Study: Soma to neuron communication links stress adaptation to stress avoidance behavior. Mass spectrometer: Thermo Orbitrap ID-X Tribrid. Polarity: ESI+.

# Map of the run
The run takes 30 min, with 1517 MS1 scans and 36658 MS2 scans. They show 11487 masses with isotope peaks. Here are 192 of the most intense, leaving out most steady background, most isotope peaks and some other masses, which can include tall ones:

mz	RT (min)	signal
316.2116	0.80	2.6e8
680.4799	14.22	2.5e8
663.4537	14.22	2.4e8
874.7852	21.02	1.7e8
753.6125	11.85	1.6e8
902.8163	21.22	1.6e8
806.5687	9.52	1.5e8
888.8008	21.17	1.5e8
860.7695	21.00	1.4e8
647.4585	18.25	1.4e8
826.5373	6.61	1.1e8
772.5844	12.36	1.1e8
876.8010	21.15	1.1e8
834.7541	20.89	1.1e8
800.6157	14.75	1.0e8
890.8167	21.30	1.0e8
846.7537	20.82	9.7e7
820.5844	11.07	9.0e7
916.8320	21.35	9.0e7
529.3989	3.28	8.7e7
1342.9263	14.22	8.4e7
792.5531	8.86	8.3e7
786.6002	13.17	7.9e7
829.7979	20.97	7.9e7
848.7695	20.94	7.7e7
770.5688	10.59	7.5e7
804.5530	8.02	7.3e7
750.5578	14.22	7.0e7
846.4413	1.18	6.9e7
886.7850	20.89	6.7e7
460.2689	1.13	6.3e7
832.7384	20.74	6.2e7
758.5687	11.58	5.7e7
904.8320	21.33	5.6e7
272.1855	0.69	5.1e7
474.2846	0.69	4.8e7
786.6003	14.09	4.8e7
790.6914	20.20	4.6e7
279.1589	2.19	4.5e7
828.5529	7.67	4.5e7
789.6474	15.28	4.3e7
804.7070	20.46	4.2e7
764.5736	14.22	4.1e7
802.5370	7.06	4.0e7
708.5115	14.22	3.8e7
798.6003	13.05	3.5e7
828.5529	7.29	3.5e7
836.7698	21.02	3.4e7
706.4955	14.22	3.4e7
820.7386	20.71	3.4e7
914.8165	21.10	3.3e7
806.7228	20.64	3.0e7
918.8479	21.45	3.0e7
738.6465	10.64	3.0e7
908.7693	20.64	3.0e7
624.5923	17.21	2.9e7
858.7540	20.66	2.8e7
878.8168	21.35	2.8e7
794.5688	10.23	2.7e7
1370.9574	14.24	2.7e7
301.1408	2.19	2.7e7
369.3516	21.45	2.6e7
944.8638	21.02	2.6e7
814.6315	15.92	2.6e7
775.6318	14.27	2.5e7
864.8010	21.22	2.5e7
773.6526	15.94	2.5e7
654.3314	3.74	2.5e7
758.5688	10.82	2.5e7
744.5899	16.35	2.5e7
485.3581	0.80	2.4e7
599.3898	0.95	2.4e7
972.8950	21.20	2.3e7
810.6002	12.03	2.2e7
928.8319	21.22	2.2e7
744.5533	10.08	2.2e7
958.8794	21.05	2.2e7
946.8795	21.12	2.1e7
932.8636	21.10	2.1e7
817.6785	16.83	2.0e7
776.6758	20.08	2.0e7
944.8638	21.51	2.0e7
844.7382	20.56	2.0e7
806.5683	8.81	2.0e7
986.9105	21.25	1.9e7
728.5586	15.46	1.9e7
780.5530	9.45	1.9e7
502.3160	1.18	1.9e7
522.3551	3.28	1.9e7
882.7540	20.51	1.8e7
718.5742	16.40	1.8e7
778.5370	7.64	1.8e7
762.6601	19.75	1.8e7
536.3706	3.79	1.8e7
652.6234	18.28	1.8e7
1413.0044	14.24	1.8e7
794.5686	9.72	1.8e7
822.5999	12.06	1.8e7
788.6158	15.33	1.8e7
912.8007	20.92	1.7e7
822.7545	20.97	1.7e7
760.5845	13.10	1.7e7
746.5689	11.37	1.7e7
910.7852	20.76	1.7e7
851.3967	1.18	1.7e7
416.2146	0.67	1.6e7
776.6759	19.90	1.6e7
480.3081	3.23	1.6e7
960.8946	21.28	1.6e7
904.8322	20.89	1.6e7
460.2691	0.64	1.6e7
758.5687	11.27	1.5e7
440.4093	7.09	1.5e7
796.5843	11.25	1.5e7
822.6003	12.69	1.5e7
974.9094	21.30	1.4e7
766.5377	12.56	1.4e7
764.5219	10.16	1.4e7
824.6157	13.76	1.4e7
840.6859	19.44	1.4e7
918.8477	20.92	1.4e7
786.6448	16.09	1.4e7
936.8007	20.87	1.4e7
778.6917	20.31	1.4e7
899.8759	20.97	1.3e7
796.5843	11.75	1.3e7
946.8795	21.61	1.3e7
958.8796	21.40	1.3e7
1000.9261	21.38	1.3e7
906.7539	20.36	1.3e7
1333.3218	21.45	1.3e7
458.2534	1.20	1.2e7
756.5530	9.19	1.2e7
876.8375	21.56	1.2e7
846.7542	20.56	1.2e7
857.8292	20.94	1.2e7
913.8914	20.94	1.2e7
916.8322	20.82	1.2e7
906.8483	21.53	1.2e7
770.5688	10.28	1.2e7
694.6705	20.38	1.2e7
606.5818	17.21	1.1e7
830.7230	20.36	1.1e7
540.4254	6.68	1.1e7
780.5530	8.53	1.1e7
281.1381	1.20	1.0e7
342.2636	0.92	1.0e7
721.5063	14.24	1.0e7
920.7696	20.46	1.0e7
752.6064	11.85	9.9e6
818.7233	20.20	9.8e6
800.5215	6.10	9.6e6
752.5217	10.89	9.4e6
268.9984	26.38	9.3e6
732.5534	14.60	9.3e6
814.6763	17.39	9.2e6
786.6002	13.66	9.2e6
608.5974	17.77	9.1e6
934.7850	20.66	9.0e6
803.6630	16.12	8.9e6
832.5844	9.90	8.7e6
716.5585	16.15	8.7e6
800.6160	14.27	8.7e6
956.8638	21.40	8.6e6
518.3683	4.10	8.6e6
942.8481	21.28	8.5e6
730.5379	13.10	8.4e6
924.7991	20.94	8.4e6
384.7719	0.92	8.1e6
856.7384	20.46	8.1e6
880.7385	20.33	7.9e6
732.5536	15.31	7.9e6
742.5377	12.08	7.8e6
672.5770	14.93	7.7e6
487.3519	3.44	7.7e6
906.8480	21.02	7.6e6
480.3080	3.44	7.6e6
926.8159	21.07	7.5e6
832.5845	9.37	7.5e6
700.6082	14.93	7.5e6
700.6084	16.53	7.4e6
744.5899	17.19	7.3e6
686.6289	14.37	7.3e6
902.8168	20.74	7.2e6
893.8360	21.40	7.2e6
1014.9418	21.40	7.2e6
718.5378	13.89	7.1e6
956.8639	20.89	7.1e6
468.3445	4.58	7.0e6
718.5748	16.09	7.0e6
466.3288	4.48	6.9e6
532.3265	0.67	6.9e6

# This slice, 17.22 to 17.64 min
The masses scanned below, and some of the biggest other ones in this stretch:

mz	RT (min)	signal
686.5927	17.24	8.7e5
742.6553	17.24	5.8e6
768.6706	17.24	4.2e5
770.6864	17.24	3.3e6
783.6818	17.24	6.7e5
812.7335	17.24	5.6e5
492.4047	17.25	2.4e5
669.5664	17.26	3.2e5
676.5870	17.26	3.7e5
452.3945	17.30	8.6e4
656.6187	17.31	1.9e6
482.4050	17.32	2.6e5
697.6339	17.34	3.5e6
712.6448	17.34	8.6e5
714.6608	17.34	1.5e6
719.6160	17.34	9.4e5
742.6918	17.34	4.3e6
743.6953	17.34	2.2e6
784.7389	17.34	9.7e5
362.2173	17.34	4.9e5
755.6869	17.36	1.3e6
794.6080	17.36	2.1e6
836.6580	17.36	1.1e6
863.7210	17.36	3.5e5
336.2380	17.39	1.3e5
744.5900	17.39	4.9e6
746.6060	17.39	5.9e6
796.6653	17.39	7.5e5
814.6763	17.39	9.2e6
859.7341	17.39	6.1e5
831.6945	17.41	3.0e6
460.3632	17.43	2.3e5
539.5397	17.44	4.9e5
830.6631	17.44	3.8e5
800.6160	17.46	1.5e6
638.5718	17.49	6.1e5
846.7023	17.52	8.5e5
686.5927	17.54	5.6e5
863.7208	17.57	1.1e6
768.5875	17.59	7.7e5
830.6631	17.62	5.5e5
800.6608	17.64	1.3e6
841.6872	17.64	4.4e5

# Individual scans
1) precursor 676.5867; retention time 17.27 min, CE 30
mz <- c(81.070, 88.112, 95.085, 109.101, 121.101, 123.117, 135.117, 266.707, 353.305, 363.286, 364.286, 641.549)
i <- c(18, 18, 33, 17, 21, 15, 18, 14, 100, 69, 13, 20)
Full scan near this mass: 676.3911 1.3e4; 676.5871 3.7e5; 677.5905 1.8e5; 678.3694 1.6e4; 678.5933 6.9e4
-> Ion C42H78NO5+, likely [M+NH4]+ of C42H74O5; structure open.
Peaks: 641.549: C42H73O4+; 353.305: C22H41O3+; 135.117: C10H15+; 123.117: C9H15+; 121.101: C9H13+; 109.101: C8H13+; 95.085: C7H11+; 81.070: C6H9+

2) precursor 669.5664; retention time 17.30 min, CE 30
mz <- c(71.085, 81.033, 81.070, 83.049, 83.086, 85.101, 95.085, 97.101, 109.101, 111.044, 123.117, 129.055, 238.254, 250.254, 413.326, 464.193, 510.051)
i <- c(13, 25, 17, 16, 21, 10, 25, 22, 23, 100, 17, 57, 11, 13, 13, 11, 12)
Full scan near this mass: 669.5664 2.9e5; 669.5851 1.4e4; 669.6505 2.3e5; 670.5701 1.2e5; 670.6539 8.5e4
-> Ion C40H77O7+, likely [M+H]+ of C40H76O7; structure open.
Peaks: 413.326: C24H45O5+; 129.055: C6H9O3+; 123.117: C9H15+; 111.044: C6H7O2+; 109.101: C8H13+; 97.101: C7H13+; 95.085: C7H11+; 85.101: C6H13+; 83.086: C6H11+; 83.049: C5H7O+; 81.070: C6H9+; 81.033: C5H5O+; 71.085: C5H11+

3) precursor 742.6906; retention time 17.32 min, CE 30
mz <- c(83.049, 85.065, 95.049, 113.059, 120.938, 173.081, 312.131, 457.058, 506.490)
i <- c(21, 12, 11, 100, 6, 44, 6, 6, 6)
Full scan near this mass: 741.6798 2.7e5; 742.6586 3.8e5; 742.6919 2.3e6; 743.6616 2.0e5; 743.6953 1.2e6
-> Ion C45H92NO6+; neutral C45H88O6, RDBE 2; structure open.
Peaks: 173.081: C8H13O4+; 113.059: C6H9O2+; 95.049: C6H7O+; 85.065: C5H9O+; 83.049: C5H7O+

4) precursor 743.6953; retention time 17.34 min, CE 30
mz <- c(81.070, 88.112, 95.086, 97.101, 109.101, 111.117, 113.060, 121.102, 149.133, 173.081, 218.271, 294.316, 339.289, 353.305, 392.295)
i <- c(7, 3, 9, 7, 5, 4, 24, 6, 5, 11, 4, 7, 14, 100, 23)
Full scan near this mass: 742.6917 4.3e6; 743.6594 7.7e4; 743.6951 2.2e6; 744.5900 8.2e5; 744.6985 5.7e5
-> Fragments with one fitting formula: 173.081 C8H13O4+, 113.060 C6H9O2+, 109.101 C8H13+, 97.101 C7H13+, 95.086 C7H11+, 81.070 C6H9+. Formula: undetermined. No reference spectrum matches.

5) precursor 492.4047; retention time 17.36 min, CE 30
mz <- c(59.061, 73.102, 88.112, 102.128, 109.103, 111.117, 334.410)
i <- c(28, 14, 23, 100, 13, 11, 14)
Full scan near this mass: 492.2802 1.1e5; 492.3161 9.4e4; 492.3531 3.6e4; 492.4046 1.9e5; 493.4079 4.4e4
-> Ion formula probably C30H54NO4+. The spectrum may be mixed.
Peaks: 111.117: C8H15+; 102.128: C6H16N+; 88.112: C5H14N+

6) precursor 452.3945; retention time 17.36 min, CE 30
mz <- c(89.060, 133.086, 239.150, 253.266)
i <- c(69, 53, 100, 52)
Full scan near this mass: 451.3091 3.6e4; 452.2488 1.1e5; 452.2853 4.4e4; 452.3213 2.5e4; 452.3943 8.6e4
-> Ion C24H54NO6+, likely [M+NH4]+ of C24H50O6; structure open. The spectrum may be mixed.

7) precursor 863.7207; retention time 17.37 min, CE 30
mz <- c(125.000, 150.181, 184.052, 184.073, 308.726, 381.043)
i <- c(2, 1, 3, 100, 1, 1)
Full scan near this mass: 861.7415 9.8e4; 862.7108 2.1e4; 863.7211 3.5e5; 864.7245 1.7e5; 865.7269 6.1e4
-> Ion formula probably C48H100N2O8P+.
Peaks: 184.073: C5H15NO4P+

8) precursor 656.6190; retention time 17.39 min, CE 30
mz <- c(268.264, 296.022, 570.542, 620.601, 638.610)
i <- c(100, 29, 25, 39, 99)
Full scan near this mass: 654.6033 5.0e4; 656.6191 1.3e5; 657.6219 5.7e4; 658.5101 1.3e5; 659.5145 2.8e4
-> Likely the lipid Cer 40:0;O4 (C40H81NO5, [M+H]+).

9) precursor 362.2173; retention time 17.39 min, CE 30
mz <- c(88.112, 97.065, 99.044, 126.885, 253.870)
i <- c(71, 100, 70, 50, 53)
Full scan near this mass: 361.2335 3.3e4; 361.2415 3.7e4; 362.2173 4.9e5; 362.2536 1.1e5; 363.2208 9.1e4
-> Ion formula probably C17H32NO7+.
Peaks: 99.044: C5H7O2+; 97.065: C6H9O+

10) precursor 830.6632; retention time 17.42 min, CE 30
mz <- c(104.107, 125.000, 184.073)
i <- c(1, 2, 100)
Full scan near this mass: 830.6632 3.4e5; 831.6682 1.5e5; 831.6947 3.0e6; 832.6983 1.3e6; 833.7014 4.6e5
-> [M+H]+ of PC 39:1, C47H92NO8P.
Peaks: 184.073: C5H15NO4P+

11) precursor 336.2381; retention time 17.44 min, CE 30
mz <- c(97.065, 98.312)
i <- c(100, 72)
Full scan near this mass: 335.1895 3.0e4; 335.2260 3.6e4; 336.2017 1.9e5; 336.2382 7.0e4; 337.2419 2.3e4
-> Ion formula probably C16H34NO6+. Another ion of the same compound would help confirm this. The spectrum may be mixed.
Peaks: 97.065: C6H9O+

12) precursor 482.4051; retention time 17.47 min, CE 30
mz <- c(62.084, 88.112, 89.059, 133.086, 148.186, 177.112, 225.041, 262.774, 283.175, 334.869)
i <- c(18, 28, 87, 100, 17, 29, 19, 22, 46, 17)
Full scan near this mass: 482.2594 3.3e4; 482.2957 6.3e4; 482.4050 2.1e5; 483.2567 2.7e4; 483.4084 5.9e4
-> Composition C25H56NO7+; not identified further.
Peaks: 283.175: C12H27O7+

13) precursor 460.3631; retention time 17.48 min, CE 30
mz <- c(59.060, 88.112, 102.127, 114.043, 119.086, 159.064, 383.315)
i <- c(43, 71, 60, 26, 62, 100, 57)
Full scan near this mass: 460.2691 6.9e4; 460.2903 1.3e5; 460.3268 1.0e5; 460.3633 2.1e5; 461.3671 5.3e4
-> Composition C25H50NO6+; not identified further.
Peaks: 383.315: C23H43O4+; 159.064: C7H11O4+; 119.086: C9H11+

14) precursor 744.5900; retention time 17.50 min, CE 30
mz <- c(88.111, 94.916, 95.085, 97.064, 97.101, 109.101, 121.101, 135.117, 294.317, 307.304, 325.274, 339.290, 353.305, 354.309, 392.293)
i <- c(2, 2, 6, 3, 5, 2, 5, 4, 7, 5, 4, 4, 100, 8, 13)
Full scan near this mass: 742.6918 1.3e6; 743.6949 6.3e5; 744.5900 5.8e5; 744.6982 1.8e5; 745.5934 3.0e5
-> Composition C42H83NO7P+; not identified further. Class: Glycerophospholipids.
Peaks: 392.293: C27H38NO+; 353.305: C22H41O3+; 325.274: C20H37O3+; 135.117: C10H15+; 121.101: C9H13+; 97.101: C7H13+; 95.085: C7H11+

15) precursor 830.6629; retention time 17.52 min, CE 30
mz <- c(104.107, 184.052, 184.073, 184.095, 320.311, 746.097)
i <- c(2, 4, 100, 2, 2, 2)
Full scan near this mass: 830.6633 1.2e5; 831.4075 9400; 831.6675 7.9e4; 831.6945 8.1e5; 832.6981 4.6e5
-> PC 39:1, C47H92NO8P, [M+H]+; phosphatidylcholine by its class-specific fragments.
Peaks: 184.073: C5H15NO4P+

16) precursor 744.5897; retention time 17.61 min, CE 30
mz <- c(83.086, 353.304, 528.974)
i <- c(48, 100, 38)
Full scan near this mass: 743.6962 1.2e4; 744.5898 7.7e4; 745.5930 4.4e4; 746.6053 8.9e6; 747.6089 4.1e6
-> Composition C42H83NO7P+; not identified further.
Peaks: 353.304: C22H41O3+; 83.086: C6H11+

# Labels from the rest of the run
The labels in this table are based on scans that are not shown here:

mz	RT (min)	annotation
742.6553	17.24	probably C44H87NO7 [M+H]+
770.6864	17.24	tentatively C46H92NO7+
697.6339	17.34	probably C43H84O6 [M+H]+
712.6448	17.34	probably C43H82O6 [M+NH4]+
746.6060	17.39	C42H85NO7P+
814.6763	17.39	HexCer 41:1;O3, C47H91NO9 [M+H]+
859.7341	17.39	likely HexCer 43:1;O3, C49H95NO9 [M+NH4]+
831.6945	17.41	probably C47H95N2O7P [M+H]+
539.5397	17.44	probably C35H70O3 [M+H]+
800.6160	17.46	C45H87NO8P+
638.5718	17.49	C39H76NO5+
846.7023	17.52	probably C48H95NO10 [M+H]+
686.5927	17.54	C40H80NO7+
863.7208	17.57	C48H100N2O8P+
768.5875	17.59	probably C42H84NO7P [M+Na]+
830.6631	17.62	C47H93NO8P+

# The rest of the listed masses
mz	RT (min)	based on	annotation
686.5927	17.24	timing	probably [M+NH4]+ of the molecule that gives 669.5664 (C40H76O7)
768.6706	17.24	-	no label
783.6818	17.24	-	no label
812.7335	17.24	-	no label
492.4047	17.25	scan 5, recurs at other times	tentatively C30H54NO4+ (the spectrum may be mixed) (perhaps background, or a peak's tail)
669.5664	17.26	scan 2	probably C40H76O7 [M+H]+
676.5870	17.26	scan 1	probably C42H74O5 [M+NH4]+
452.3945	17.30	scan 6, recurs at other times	probably C24H50O6 [M+NH4]+ (the spectrum may be mixed) (perhaps background, or a peak's tail)
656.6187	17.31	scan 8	likely Cer 40:0;O4, C40H81NO5 [M+H]+
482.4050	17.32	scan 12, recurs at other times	C25H56NO7+ (perhaps background, or a peak's tail)
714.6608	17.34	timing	probably [M+NH4]+ of the molecule that gives 697.6339 (C43H84O6)
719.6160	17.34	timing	probably [M+Na]+ of the molecule that gives 697.6339 (C43H84O6)
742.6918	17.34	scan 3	C45H92NO6+
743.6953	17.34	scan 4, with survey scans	probably an isotope peak of 742.6918
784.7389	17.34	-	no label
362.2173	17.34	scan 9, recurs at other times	tentatively C17H32NO7+ (perhaps background, or a peak's tail)
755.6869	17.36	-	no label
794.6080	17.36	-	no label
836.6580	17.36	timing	probably [M+Na]+ of the molecule that gives 814.6763 (HexCer 41:1;O3)
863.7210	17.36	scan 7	tentatively C48H100N2O8P+
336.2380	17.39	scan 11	tentatively C16H34NO6+ (the spectrum may be mixed)
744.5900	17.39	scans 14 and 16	C42H83NO7P+
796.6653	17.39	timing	probably [M+H-H2O]+ of the molecule that gives 814.6763 (HexCer 41:1;O3)
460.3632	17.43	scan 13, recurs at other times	C25H50NO6+ (perhaps background, or a peak's tail)
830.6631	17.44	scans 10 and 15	PC 39:1, C47H92NO8P [M+H]+
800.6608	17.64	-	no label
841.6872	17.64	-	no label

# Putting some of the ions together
- At 17.26 min, 2 masses probably come from one molecule, C40H76O7: 669.5664 [M+H]+ and 686.5927 [M+NH4]+.
- At 17.34 min, 3 masses probably come from one molecule, C43H84O6: 697.6339 [M+H]+, 719.6160 [M+Na]+ and 714.6608 [M+NH4]+.
- At 17.39 min, 3 masses probably come from one molecule, HexCer 41:1;O3 (C47H91NO9): 814.6763 [M+H]+, 836.6580 [M+Na]+ and 796.6653 [M+H-H2O]+.